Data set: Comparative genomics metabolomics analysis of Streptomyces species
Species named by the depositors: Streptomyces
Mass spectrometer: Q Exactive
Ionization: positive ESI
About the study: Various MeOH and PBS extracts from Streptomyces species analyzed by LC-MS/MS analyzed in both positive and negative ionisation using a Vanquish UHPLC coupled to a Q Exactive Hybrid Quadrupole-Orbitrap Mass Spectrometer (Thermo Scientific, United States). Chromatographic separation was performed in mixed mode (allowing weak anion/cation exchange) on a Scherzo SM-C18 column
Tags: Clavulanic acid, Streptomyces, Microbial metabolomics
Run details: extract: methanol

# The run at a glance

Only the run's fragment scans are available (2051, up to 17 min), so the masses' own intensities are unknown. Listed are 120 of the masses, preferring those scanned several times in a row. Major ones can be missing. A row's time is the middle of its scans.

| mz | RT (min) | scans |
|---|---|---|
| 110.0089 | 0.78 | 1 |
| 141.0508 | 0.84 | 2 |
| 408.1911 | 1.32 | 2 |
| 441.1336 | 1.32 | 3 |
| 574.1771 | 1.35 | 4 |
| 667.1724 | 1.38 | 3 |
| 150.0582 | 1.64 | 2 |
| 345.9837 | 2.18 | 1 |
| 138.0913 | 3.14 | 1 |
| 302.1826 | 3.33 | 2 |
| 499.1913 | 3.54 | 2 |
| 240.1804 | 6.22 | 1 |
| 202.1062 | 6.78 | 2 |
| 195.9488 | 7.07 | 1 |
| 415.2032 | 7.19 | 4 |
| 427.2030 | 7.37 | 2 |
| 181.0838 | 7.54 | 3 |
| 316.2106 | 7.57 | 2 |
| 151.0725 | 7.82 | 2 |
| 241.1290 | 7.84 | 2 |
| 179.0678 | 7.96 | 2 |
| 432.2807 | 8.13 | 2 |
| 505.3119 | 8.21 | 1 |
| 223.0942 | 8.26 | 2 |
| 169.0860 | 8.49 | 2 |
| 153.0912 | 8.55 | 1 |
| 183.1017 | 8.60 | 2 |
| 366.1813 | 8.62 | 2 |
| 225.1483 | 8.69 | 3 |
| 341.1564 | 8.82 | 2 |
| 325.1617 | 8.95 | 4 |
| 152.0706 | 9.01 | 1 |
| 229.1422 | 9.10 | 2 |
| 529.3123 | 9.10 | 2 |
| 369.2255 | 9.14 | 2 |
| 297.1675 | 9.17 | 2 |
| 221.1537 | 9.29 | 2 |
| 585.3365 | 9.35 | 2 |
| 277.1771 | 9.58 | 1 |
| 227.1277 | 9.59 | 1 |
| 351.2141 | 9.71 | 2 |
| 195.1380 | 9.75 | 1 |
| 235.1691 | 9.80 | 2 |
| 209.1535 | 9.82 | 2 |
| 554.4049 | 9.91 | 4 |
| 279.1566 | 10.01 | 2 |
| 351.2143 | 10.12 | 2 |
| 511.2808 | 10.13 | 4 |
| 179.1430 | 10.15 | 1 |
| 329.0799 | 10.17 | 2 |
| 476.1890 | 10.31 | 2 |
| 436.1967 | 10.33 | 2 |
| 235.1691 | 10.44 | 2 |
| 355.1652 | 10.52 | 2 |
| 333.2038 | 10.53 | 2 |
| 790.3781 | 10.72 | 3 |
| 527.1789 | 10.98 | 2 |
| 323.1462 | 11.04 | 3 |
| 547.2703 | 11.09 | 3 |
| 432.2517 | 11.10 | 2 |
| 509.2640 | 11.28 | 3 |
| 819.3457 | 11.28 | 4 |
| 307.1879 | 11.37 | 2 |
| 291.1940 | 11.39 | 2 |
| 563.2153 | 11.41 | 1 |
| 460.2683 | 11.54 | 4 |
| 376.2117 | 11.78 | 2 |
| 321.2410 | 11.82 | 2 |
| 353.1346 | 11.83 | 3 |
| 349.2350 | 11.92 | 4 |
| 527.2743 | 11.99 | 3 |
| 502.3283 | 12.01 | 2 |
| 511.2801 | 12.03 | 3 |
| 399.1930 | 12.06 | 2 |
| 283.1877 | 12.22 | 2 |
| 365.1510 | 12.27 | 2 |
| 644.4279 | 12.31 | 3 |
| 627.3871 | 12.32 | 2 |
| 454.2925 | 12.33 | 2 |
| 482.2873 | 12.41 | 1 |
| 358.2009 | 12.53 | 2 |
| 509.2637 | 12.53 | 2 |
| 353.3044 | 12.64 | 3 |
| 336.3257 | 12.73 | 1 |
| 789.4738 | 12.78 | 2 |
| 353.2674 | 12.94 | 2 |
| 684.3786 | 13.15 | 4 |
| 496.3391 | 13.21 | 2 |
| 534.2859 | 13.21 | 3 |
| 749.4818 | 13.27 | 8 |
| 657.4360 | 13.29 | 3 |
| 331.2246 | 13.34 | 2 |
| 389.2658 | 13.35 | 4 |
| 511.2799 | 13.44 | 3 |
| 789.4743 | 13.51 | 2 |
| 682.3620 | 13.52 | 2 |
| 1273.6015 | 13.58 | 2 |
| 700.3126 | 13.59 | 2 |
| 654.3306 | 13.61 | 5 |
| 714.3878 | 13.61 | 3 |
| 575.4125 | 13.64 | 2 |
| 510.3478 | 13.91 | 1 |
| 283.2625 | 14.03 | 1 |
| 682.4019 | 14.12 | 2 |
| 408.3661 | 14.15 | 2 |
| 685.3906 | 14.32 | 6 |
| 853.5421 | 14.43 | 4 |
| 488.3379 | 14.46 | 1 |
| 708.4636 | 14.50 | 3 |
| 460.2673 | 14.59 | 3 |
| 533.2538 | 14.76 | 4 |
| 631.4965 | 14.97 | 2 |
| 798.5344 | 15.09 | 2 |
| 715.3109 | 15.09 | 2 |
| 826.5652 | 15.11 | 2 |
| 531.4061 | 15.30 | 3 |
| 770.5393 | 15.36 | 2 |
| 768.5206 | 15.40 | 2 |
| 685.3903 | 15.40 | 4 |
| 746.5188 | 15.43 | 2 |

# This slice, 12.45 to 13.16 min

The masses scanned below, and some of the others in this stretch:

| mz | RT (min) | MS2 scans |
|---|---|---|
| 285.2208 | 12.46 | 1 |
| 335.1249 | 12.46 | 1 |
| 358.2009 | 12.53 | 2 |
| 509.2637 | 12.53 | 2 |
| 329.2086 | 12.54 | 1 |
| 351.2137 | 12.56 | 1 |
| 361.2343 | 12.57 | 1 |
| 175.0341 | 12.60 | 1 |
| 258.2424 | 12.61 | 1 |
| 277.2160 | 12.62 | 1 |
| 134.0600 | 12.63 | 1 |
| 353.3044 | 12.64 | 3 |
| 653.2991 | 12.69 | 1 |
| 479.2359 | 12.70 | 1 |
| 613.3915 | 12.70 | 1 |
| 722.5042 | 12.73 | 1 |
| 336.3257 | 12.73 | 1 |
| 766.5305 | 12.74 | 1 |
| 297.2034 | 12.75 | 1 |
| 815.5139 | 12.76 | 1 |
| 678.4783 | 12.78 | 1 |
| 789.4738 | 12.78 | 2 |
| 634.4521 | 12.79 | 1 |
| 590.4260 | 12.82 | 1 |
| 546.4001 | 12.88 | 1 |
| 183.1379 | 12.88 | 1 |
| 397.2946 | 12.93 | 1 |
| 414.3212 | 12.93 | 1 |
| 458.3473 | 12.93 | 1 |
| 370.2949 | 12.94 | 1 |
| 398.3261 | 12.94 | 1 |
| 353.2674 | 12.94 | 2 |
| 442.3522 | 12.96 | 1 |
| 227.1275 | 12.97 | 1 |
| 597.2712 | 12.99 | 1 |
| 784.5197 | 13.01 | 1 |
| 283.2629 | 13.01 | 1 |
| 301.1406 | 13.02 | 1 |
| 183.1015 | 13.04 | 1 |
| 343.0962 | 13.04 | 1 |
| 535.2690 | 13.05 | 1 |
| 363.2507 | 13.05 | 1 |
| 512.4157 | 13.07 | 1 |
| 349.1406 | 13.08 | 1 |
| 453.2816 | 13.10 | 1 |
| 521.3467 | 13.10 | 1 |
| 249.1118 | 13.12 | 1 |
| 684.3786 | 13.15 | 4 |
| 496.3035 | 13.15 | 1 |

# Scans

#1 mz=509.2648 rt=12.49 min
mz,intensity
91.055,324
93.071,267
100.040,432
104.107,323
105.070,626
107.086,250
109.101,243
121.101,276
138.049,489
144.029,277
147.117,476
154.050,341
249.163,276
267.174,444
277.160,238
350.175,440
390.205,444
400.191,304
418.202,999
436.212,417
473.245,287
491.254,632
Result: Ion formula C29H37N2O6+; adduct and structure open.
Peak formulas, by exact mass:
91.055 = C7H7+
93.071 = C7H9+
100.040 = C4H6NO2+
104.107 = C5H14NO+
105.070 = C8H9+
107.086 = C8H11+
109.101 = C8H13+
121.101 = C9H13+
144.029 = C5H6NO4+
147.117 = C11H15+
154.050 = C7H8NO3+
267.174 = C19H23O+
277.160 = C20H21O+
350.175 = C22H24NO3+
390.205 = C22H30O6+•
400.191 = C26H26NO3+
418.202 = C26H28NO4+ (C3H9NO2 lost)
436.212 = C26H30NO5+ (C3H7NO lost)
473.245 = C29H33N2O4+ (2 H2O lost)
491.254 = C29H35N2O5+ (H2O lost)

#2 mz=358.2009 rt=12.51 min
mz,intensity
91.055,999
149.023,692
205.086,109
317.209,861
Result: Tentative composition C21H28NO4+.
Peak formulas, by exact mass:
91.055 = C7H7+
149.023 = C8H5O3+
205.086 = C12H13O3+

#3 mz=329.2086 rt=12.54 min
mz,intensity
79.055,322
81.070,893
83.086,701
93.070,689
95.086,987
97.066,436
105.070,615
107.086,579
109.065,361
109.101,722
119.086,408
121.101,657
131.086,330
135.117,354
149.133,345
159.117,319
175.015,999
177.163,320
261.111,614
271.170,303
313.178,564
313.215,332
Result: Tentative composition C19H30NaO3+.
Peak formulas, by exact mass:
79.055 = C6H7+
81.070 = C6H9+
83.086 = C6H11+
93.070 = C7H9+
95.086 = C7H11+
97.066 = C6H9O+
105.070 = C8H9+
107.086 = C8H11+
109.065 = C7H9O+
109.101 = C8H13+
119.086 = C9H11+
121.101 = C9H13+
131.086 = C10H11+
135.117 = C10H15+
149.133 = C11H17+
159.117 = C12H15+
313.178 = C18H26NaO3+ (CH4 lost)

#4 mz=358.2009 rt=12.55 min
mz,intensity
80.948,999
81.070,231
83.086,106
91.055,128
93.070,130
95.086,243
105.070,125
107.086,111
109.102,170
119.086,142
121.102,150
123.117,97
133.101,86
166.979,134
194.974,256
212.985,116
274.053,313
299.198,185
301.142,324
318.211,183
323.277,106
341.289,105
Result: Tentative composition C21H28NO4+. Some main peaks are unassigned, so the spectrum may be mixed.

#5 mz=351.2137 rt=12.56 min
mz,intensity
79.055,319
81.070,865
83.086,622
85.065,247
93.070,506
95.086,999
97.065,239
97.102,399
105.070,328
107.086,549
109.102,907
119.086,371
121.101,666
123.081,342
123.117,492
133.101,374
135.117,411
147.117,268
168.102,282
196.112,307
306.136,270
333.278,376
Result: Tentative composition C18H32NaO5+.
Peak formulas, by exact mass:
79.055 = C6H7+
81.070 = C6H9+
83.086 = C6H11+
85.065 = C5H9O+
93.070 = C7H9+
95.086 = C7H11+
97.065 = C6H9O+
97.102 = C7H13+
105.070 = C8H9+
107.086 = C8H11+
109.102 = C8H13+
119.086 = C9H11+
121.101 = C9H13+
123.081 = C8H11O+
123.117 = C9H15+
133.101 = C10H13+
135.117 = C10H15+
147.117 = C11H15+

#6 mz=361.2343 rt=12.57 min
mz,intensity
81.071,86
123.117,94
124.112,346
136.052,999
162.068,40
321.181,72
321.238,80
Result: By mass alone: 124.112 C8H14N+, 123.117 C9H15+, 81.071 C6H9+.

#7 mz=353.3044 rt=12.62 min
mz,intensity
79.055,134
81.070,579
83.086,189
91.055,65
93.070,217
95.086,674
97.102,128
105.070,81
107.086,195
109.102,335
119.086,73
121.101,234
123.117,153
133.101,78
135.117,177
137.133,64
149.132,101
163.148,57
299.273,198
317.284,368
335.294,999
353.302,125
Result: Ion formula C22H41O3+; adduct and structure open.
Peak formulas, by exact mass:
79.055 = C6H7+
81.070 = C6H9+
83.086 = C6H11+
91.055 = C7H7+
93.070 = C7H9+
95.086 = C7H11+
97.102 = C7H13+
105.070 = C8H9+
107.086 = C8H11+
109.102 = C8H13+
119.086 = C9H11+
121.101 = C9H13+
123.117 = C9H15+
133.101 = C10H13+
135.117 = C10H15+
137.133 = C10H17+
149.132 = C11H17+
163.148 = C12H19+
299.273 = C22H35+ (3 H2O lost)
317.284 = C22H37O+ (2 H2O lost)
335.294 = C22H39O2+ (H2O lost)
353.302 = precursor

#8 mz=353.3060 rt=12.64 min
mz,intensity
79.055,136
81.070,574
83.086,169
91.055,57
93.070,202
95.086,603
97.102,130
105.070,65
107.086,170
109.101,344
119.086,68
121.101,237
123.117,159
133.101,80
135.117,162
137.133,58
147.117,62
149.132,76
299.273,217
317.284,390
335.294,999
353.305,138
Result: Ion formula C22H41O3+; adduct and structure open.
Peak formulas, by exact mass:
79.055 = C6H7+
81.070 = C6H9+
83.086 = C6H11+
91.055 = C7H7+
93.070 = C7H9+
95.086 = C7H11+
97.102 = C7H13+
105.070 = C8H9+
107.086 = C8H11+
109.101 = C8H13+
119.086 = C9H11+
121.101 = C9H13+
123.117 = C9H15+
133.101 = C10H13+
135.117 = C10H15+
137.133 = C10H17+
147.117 = C11H15+
149.132 = C11H17+
299.273 = C22H35+ (3 H2O lost)
317.284 = C22H37O+ (2 H2O lost)
335.294 = C22H39O2+ (H2O lost)
353.305 = precursor

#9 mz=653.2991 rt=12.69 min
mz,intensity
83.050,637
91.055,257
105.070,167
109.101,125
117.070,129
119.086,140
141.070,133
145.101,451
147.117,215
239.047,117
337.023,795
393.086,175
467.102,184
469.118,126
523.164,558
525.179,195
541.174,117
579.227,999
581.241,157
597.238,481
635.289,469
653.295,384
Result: Neutral losses: H2O to 635.289, C4H8 to 597.238. Ranked ion formulas (unconfirmed): C40H42N2NaO5+, score 0.70; C33H49O11S+, score 0.09. If right, neutral C40H42N2O5, [M+Na]+. Under C40H42N2NaO5+: assigned ions: 635.289 C40H40N2NaO4+, 597.238 C36H34N2NaO5+, 581.241 C36H34N2NaO4+, 579.227 C36H32N2NaO4+, 541.174 C32H26N2NaO5+, 525.179 C32H26N2NaO4+, 523.164 C32H24N2NaO4+, 469.118 C28H18N2NaO4+, 467.102 C28H16N2NaO4+, 393.086 C22H14N2NaO4+, 147.117 C11H15+, 145.101 C11H13+, 141.070 C11H9+, 119.086 C9H11+, 117.070 C9H9+, 109.101 C8H13+, 105.070 C8H9+, 91.055 C7H7+, 83.050 C5H7O+.

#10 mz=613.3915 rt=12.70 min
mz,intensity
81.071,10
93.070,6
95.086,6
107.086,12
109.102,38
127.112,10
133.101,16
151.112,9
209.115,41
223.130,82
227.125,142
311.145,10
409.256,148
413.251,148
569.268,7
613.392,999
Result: By mass alone: 151.112 C10H15O+, 133.101 C10H13+, 127.112 C8H15O+, 109.102 C8H13+, 107.086 C8H11+, 81.071 C6H9+.

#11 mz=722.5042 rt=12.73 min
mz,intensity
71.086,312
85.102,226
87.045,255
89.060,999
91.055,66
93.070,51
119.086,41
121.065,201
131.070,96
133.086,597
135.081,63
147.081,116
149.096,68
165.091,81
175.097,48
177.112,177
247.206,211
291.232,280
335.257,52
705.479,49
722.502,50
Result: Tentatively CCCCCCCCCc1ccc(OCCOCCOCCOCCOCCOCCOCCOCCOCCOCCOCCO)cc1 or a related isomer (C37H68O12, [M+NH4]+). Class: Phenol ethers.
Peak formulas, by exact mass:
71.086 = C5H11+
85.102 = C6H13+
87.045 = C4H7O2+
89.060 = C4H9O2+
91.055 = C7H7+
93.070 = C7H9+
119.086 = C9H11+
121.065 = C8H9O+
131.070 = C6H11O3+
133.086 = C6H13O3+
135.081 = C9H11O+
147.081 = C10H11O+
149.096 = C10H13O+
165.091 = C10H13O2+
175.097 = C8H15O4+
177.112 = C8H17O4+
247.206 = C17H27O+
291.232 = C19H31O2+
705.479 = C37H69O12+ (NH3 lost)
722.502 = precursor
Ranked candidates for C37H68O12 [M+NH4]+:
CCCCCCCCCc1ccc(OCCOCCOCCOCCOCCOCCOCCOCCOCCOCCOCCO)cc1, p=37%
CCCCCCC(C)(C)c1ccc(OCCOCCOCCOCCOCCOCCOCCOCCOCCOCCOCCO)cc1, p=11%
CCC(C)CCC(CC)c1ccc(OCCOCCOCCOCCOCCOCCOCCOCCOCCOCCOCCO)cc1, p=6%
none of these, p=46%

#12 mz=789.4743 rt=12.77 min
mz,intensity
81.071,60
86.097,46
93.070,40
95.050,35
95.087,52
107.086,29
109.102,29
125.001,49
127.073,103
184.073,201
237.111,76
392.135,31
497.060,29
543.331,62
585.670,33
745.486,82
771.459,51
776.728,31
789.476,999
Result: Neutral losses: CO2 to 745.486. By mass alone: 109.102 C8H13+, 107.086 C8H11+, 93.070 C7H9+.

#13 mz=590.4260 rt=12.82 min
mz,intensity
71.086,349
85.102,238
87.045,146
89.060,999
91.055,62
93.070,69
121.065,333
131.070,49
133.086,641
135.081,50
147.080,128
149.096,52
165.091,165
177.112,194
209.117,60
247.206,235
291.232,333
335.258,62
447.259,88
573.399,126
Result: Tentatively CCCCCCCCCc1ccc(OCCOCCOCCOCCOCCOCCOCCOCCO)cc1 or a related isomer (C31H56O9, [M+NH4]+). Class: Phenol ethers.
Peak formulas, by exact mass:
71.086 = C5H11+
85.102 = C6H13+
87.045 = C4H7O2+
91.055 = C7H7+
93.070 = C7H9+
121.065 = C8H9O+
131.070 = C6H11O3+
135.081 = C9H11O+
147.080 = C10H11O+
149.096 = C10H13O+
165.091 = C10H13O2+
209.117 = C12H17O3+
247.206 = C17H27O+
291.232 = C19H31O2+
447.259 = C22H39O9+
573.399 = C31H57O9+ (NH3 lost)
Ranked candidates for C31H56O9 [M+NH4]+:
CCCCCCCCCc1ccc(OCCOCCOCCOCCOCCOCCOCCOCCO)cc1, p=30%
CCCCCCC(C)(C)c1ccc(OCCOCCOCCOCCOCCOCCOCCOCCO)cc1, p=20%
none of these, p=50%

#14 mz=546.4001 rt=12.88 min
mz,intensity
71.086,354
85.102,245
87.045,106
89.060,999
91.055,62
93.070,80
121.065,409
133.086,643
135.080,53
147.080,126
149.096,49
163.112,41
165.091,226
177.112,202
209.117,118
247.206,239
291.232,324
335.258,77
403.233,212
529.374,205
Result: Tentatively CCCCCCCCCc1ccc(OCCOCCOCCOCCOCCOCCOCCO)cc1 or a related isomer (C29H52O8, [M+NH4]+). Class: Benzene and substituted derivatives.
Peak formulas, by exact mass:
71.086 = C5H11+
85.102 = C6H13+
87.045 = C4H7O2+
91.055 = C7H7+
93.070 = C7H9+
121.065 = C8H9O+
135.080 = C9H11O+
147.080 = C10H11O+
149.096 = C10H13O+
163.112 = C11H15O+
165.091 = C10H13O2+
209.117 = C12H17O3+
247.206 = C17H27O+
291.232 = C19H31O2+
403.233 = C20H35O8+
529.374 = C29H53O8+ (NH3 lost)
Ranked candidates for C29H52O8 [M+NH4]+:
CCCCCCCCCc1ccc(OCCOCCOCCOCCOCCOCCOCCO)cc1, p=22%
CCCCCCC(C)(C)c1ccc(OCCOCCOCCOCCOCCOCCOCCO)cc1, p=18%
none of these, p=60%

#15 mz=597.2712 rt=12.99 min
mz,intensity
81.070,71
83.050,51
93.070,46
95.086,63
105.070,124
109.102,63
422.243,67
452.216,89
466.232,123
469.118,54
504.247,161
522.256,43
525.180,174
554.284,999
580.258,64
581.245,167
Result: By mass alone: 109.102 C8H13+, 105.070 C8H9+, 95.086 C7H11+, 83.050 C5H7O+, 81.070 C6H9+.

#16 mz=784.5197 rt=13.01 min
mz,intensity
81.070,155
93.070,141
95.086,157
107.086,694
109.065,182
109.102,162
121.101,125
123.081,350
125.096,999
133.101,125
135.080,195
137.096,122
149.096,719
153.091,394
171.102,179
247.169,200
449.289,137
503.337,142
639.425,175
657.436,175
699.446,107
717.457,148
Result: Tentatively COC1CC(CC2CCC(C)C(C(C)C(=O)O)O2)OC2(OC(C)(C3CCC(C)(C4OC(C5OC(O)(COC(C)=O)C(C)CC5C)CC4C)O3)CC2C)C1C or a related isomer (C42H70O12, [M+NH4]+).
Peak formulas, by exact mass:
81.070 = C6H9+
93.070 = C7H9+
95.086 = C7H11+
107.086 = C8H11+
109.065 = C7H9O+
109.102 = C8H13+
121.101 = C9H13+
123.081 = C8H11O+
125.096 = C8H13O+
133.101 = C10H13+
135.080 = C9H11O+
137.096 = C9H13O+
149.096 = C10H13O+
153.091 = C9H13O2+
171.102 = C9H15O3+
247.169 = C16H23O2+
449.289 = C26H41O6+
503.337 = C30H47O6+
639.425 = C39H59O7+
657.436 = C39H61O8+
717.457 = C41H65O10+
Ranked candidates for C42H70O12 [M+NH4]+:
COC1CC(CC2CCC(C)C(C(C)C(=O)O)O2)OC2(OC(C)(C3CCC(C)(C4OC(C5OC(O)(COC(C)=O)C(C)CC5C)CC4C)O3)CC2C)C1C, p=39%
none of these, p=61%

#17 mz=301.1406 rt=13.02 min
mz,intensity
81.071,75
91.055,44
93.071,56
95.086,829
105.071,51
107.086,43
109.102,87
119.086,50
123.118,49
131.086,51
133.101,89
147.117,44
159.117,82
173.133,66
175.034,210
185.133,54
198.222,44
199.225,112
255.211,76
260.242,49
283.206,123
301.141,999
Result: Tentative composition C16H22NaO4+.
Peak formulas, by exact mass:
81.071 = C6H9+
91.055 = C7H7+
93.071 = C7H9+
95.086 = C7H11+
105.071 = C8H9+
107.086 = C8H11+
109.102 = C8H13+
119.086 = C9H11+
123.118 = C9H15+
131.086 = C10H11+
133.101 = C10H13+
147.117 = C11H15+
159.117 = C12H15+
173.133 = C13H17+
185.133 = C14H17+
301.141 = precursor

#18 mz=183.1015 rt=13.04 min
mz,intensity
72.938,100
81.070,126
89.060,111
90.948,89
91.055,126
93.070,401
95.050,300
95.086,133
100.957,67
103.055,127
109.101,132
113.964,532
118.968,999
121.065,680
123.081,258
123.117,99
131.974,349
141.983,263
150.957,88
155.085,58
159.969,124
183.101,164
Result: Ion formula C10H15O3+; adduct and structure open.
Peak formulas, by exact mass:
81.070 = C6H9+
89.060 = C4H9O2+ (C6H6O lost)
91.055 = C7H7+ (C3H8O3 lost)
93.070 = C7H9+ (C3H6O3 lost)
95.050 = C6H7O+ (C4H8O2 lost)
95.086 = C7H11+ (C3H4O3 lost)
103.055 = C8H7+
109.101 = C8H13+ (C2H2O3 lost)
121.065 = C8H9O+ (C2H6O2 lost)
123.081 = C8H11O+ (C2H4O2 lost)
183.101 = precursor

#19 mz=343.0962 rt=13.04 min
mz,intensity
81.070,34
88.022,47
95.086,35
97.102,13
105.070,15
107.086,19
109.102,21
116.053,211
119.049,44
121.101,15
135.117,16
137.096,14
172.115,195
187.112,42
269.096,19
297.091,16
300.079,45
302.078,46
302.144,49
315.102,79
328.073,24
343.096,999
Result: Neutral losses: CO to 315.102. By mass alone: 137.096 C9H13O+, 135.117 C10H15+, 121.101 C9H13+, 109.102 C8H13+, 107.086 C8H11+, 105.070 C8H9+, 97.102 C7H13+, 95.086 C7H11+, 81.070 C6H9+. Ranked ion formulas (unconfirmed): C14H19N2O6S+, score 0.49.

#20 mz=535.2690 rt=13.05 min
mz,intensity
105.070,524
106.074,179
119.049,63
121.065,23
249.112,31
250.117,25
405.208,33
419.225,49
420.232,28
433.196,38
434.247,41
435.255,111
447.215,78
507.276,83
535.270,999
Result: Neutral losses: CO to 507.276. By mass alone: 105.070 C8H9+.

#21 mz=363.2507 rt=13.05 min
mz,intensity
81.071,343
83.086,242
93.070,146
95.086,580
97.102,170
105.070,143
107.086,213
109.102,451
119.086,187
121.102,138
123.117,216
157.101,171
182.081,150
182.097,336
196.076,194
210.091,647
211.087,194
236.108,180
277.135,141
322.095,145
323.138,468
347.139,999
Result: By mass alone: 157.101 C12H13+, 123.117 C9H15+, 121.102 C9H13+, 119.086 C9H11+, 109.102 C8H13+, 107.086 C8H11+, 105.070 C8H9+, 97.102 C7H13+, 95.086 C7H11+, 93.070 C7H9+, 83.086 C6H11+, 81.071 C6H9+.

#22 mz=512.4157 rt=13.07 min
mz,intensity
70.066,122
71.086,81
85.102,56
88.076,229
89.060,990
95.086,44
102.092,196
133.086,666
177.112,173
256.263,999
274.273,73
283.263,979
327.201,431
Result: Tentative composition C26H58NO8+. The call may need more than this one scan.

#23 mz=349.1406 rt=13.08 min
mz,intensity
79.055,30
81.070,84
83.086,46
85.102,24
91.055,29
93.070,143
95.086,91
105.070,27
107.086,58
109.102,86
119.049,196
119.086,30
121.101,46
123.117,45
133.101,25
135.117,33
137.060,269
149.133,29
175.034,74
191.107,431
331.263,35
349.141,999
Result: By mass alone: 149.133 C11H17+, 135.117 C10H15+, 133.101 C10H13+, 123.117 C9H15+, 121.101 C9H13+, 119.086 C9H11+, 109.102 C8H13+, 107.086 C8H11+, 105.070 C8H9+, 95.086 C7H11+, 93.070 C7H9+, 91.055 C7H7+, 85.102 C6H13+, 83.086 C6H11+, 81.070 C6H9+, 79.055 C6H7+. Ranked ion formulas (unconfirmed): C15H26O7P+, score 0.34; C20H22NaO4+, score 0.09.

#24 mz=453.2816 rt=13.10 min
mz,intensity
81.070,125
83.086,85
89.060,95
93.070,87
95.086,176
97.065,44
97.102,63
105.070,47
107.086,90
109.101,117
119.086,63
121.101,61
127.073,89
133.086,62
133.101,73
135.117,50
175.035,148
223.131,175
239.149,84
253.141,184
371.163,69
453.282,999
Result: Ion C23H42NaO7+, likely [M+Na]+ of C23H42O7; structure open. This scan alone may not settle the call.
Peak formulas, by exact mass:
81.070 = C6H9+
83.086 = C6H11+
89.060 = C4H9O2+
93.070 = C7H9+
95.086 = C7H11+
97.065 = C6H9O+
97.102 = C7H13+
105.070 = C8H9+
107.086 = C8H11+
109.101 = C8H13+
119.086 = C9H11+
121.101 = C9H13+
127.073 = C5H12NaO2+
133.086 = C6H13O3+
133.101 = C10H13+
135.117 = C10H15+
223.131 = C11H20NaO3+
239.149 = C10H23O6+
253.141 = C12H22NaO4+
453.282 = precursor

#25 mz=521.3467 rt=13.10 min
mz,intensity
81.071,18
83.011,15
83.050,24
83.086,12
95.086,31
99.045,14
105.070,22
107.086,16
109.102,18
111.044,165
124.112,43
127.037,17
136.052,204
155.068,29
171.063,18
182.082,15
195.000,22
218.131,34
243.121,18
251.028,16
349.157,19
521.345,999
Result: By mass alone: 124.112 C8H14N+, 111.044 C6H7O2+, 109.102 C8H13+, 107.086 C8H11+, 105.070 C8H9+, 99.045 C5H7O2+, 95.086 C7H11+, 83.086 C6H11+, 83.050 C5H7O+, 81.071 C6H9+.

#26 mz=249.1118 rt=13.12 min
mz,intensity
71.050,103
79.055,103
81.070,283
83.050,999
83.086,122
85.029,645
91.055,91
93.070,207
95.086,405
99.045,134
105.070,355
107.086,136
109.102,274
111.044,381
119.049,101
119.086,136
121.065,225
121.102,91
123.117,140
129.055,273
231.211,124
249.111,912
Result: Ranked ion formulas (unconfirmed): C14H17O4+, score 0.89. Under C14H17O4+: assigned ions: 129.055 C6H9O3+, 121.102 C9H13+, 121.065 C8H9O+, 119.086 C9H11+, 119.049 C8H7O+, 111.044 C6H7O2+, 109.102 C8H13+, 107.086 C8H11+, 105.070 C8H9+, 99.045 C5H7O2+, 95.086 C7H11+, 93.070 C7H9+, 91.055 C7H7+, 85.029 C4H5O2+, 83.086 C6H11+, 83.050 C5H7O+, 81.070 C6H9+, 79.055 C6H7+, 71.050 C4H7O+.

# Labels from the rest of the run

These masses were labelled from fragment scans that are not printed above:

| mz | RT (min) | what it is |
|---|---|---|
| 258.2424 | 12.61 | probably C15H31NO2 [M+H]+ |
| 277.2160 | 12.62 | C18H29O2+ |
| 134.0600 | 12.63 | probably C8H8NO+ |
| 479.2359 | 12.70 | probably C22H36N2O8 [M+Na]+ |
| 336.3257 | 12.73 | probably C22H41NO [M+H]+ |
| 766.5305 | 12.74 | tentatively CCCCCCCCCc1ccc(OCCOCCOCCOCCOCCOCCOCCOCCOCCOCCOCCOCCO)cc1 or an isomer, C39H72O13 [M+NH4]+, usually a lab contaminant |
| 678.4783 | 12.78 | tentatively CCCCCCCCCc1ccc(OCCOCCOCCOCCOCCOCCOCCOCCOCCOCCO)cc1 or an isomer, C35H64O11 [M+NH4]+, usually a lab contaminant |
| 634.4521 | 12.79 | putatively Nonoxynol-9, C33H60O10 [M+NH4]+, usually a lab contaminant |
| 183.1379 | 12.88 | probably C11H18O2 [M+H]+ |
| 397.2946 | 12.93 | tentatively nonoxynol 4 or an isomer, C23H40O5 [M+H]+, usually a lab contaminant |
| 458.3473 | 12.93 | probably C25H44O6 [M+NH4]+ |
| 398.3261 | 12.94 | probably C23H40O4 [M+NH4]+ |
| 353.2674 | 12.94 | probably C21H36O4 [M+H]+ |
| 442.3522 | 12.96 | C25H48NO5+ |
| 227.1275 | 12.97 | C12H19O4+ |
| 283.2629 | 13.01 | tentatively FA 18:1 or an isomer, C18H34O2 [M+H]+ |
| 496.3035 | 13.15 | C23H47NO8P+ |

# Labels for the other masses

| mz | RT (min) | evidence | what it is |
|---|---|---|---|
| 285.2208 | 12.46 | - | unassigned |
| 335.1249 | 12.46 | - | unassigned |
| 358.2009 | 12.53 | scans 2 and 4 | tentatively C21H28NO4+ |
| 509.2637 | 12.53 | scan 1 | C29H37N2O6+ |
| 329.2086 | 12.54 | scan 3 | tentatively C19H30NaO3+ |
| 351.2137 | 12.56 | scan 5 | tentatively C18H32NaO5+ |
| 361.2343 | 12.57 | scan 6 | unassigned |
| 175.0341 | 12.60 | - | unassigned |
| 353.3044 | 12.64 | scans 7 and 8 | C22H41O3+ |
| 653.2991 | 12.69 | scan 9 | unassigned |
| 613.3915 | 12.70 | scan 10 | unassigned |
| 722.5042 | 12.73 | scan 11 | tentatively CCCCCCCCCc1ccc(OCCOCCOCCOCCOCCOCCOCCOCCOCCOCCOCCO)cc1 or an isomer, C37H68O12 [M+NH4]+, usually a lab contaminant |
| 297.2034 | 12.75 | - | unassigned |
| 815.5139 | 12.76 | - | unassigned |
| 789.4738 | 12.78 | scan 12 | unassigned |
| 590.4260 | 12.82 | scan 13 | tentatively CCCCCCCCCc1ccc(OCCOCCOCCOCCOCCOCCOCCOCCO)cc1 or an isomer, C31H56O9 [M+NH4]+, usually a lab contaminant |
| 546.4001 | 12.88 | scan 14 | tentatively CCCCCCCCCc1ccc(OCCOCCOCCOCCOCCOCCOCCO)cc1 or an isomer, C29H52O8 [M+NH4]+, usually a lab contaminant |
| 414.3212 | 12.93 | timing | probably [M+NH4]+ of the molecule that gives 397.2946 (tentatively nonoxynol 4 or an isomer), usually a lab contaminant |
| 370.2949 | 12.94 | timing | probably [M+NH4]+ of the molecule that gives 353.2674 (C21H36O4) |
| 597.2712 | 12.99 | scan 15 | unassigned |
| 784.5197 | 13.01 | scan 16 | tentatively COC1CC(CC2CCC(C)C(C(C)C(=O)O)O2)OC2(OC(C)(C3CCC(C)(C4OC(C5OC(O)(COC(C)=O)C(C)CC5C)CC4C)O3)CC2C)C1C or an isomer, C42H70O12 [M+NH4]+ |
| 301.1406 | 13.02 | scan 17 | tentatively C16H22NaO4+ |
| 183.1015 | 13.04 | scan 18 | C10H15O3+ |
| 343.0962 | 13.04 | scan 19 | unassigned |
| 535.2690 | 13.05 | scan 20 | unassigned |
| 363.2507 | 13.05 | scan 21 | unassigned |
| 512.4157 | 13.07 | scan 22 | tentatively C26H58NO8+ |
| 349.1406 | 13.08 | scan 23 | unassigned |
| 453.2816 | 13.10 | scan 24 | probably C23H42O7 [M+Na]+ |
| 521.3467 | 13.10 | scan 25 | unassigned |
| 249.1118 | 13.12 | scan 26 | unassigned |
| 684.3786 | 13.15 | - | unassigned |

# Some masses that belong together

- At 12.93 min, 2 masses probably come from one molecule, tentatively nonoxynol 4 or an isomer (C23H40O5), usually a lab contaminant: 397.2946 [M+H]+ and 414.3212 [M+NH4]+.
- At 12.94 min, 2 masses probably come from one molecule, C21H36O4: 353.2674 [M+H]+ and 370.2949 [M+NH4]+.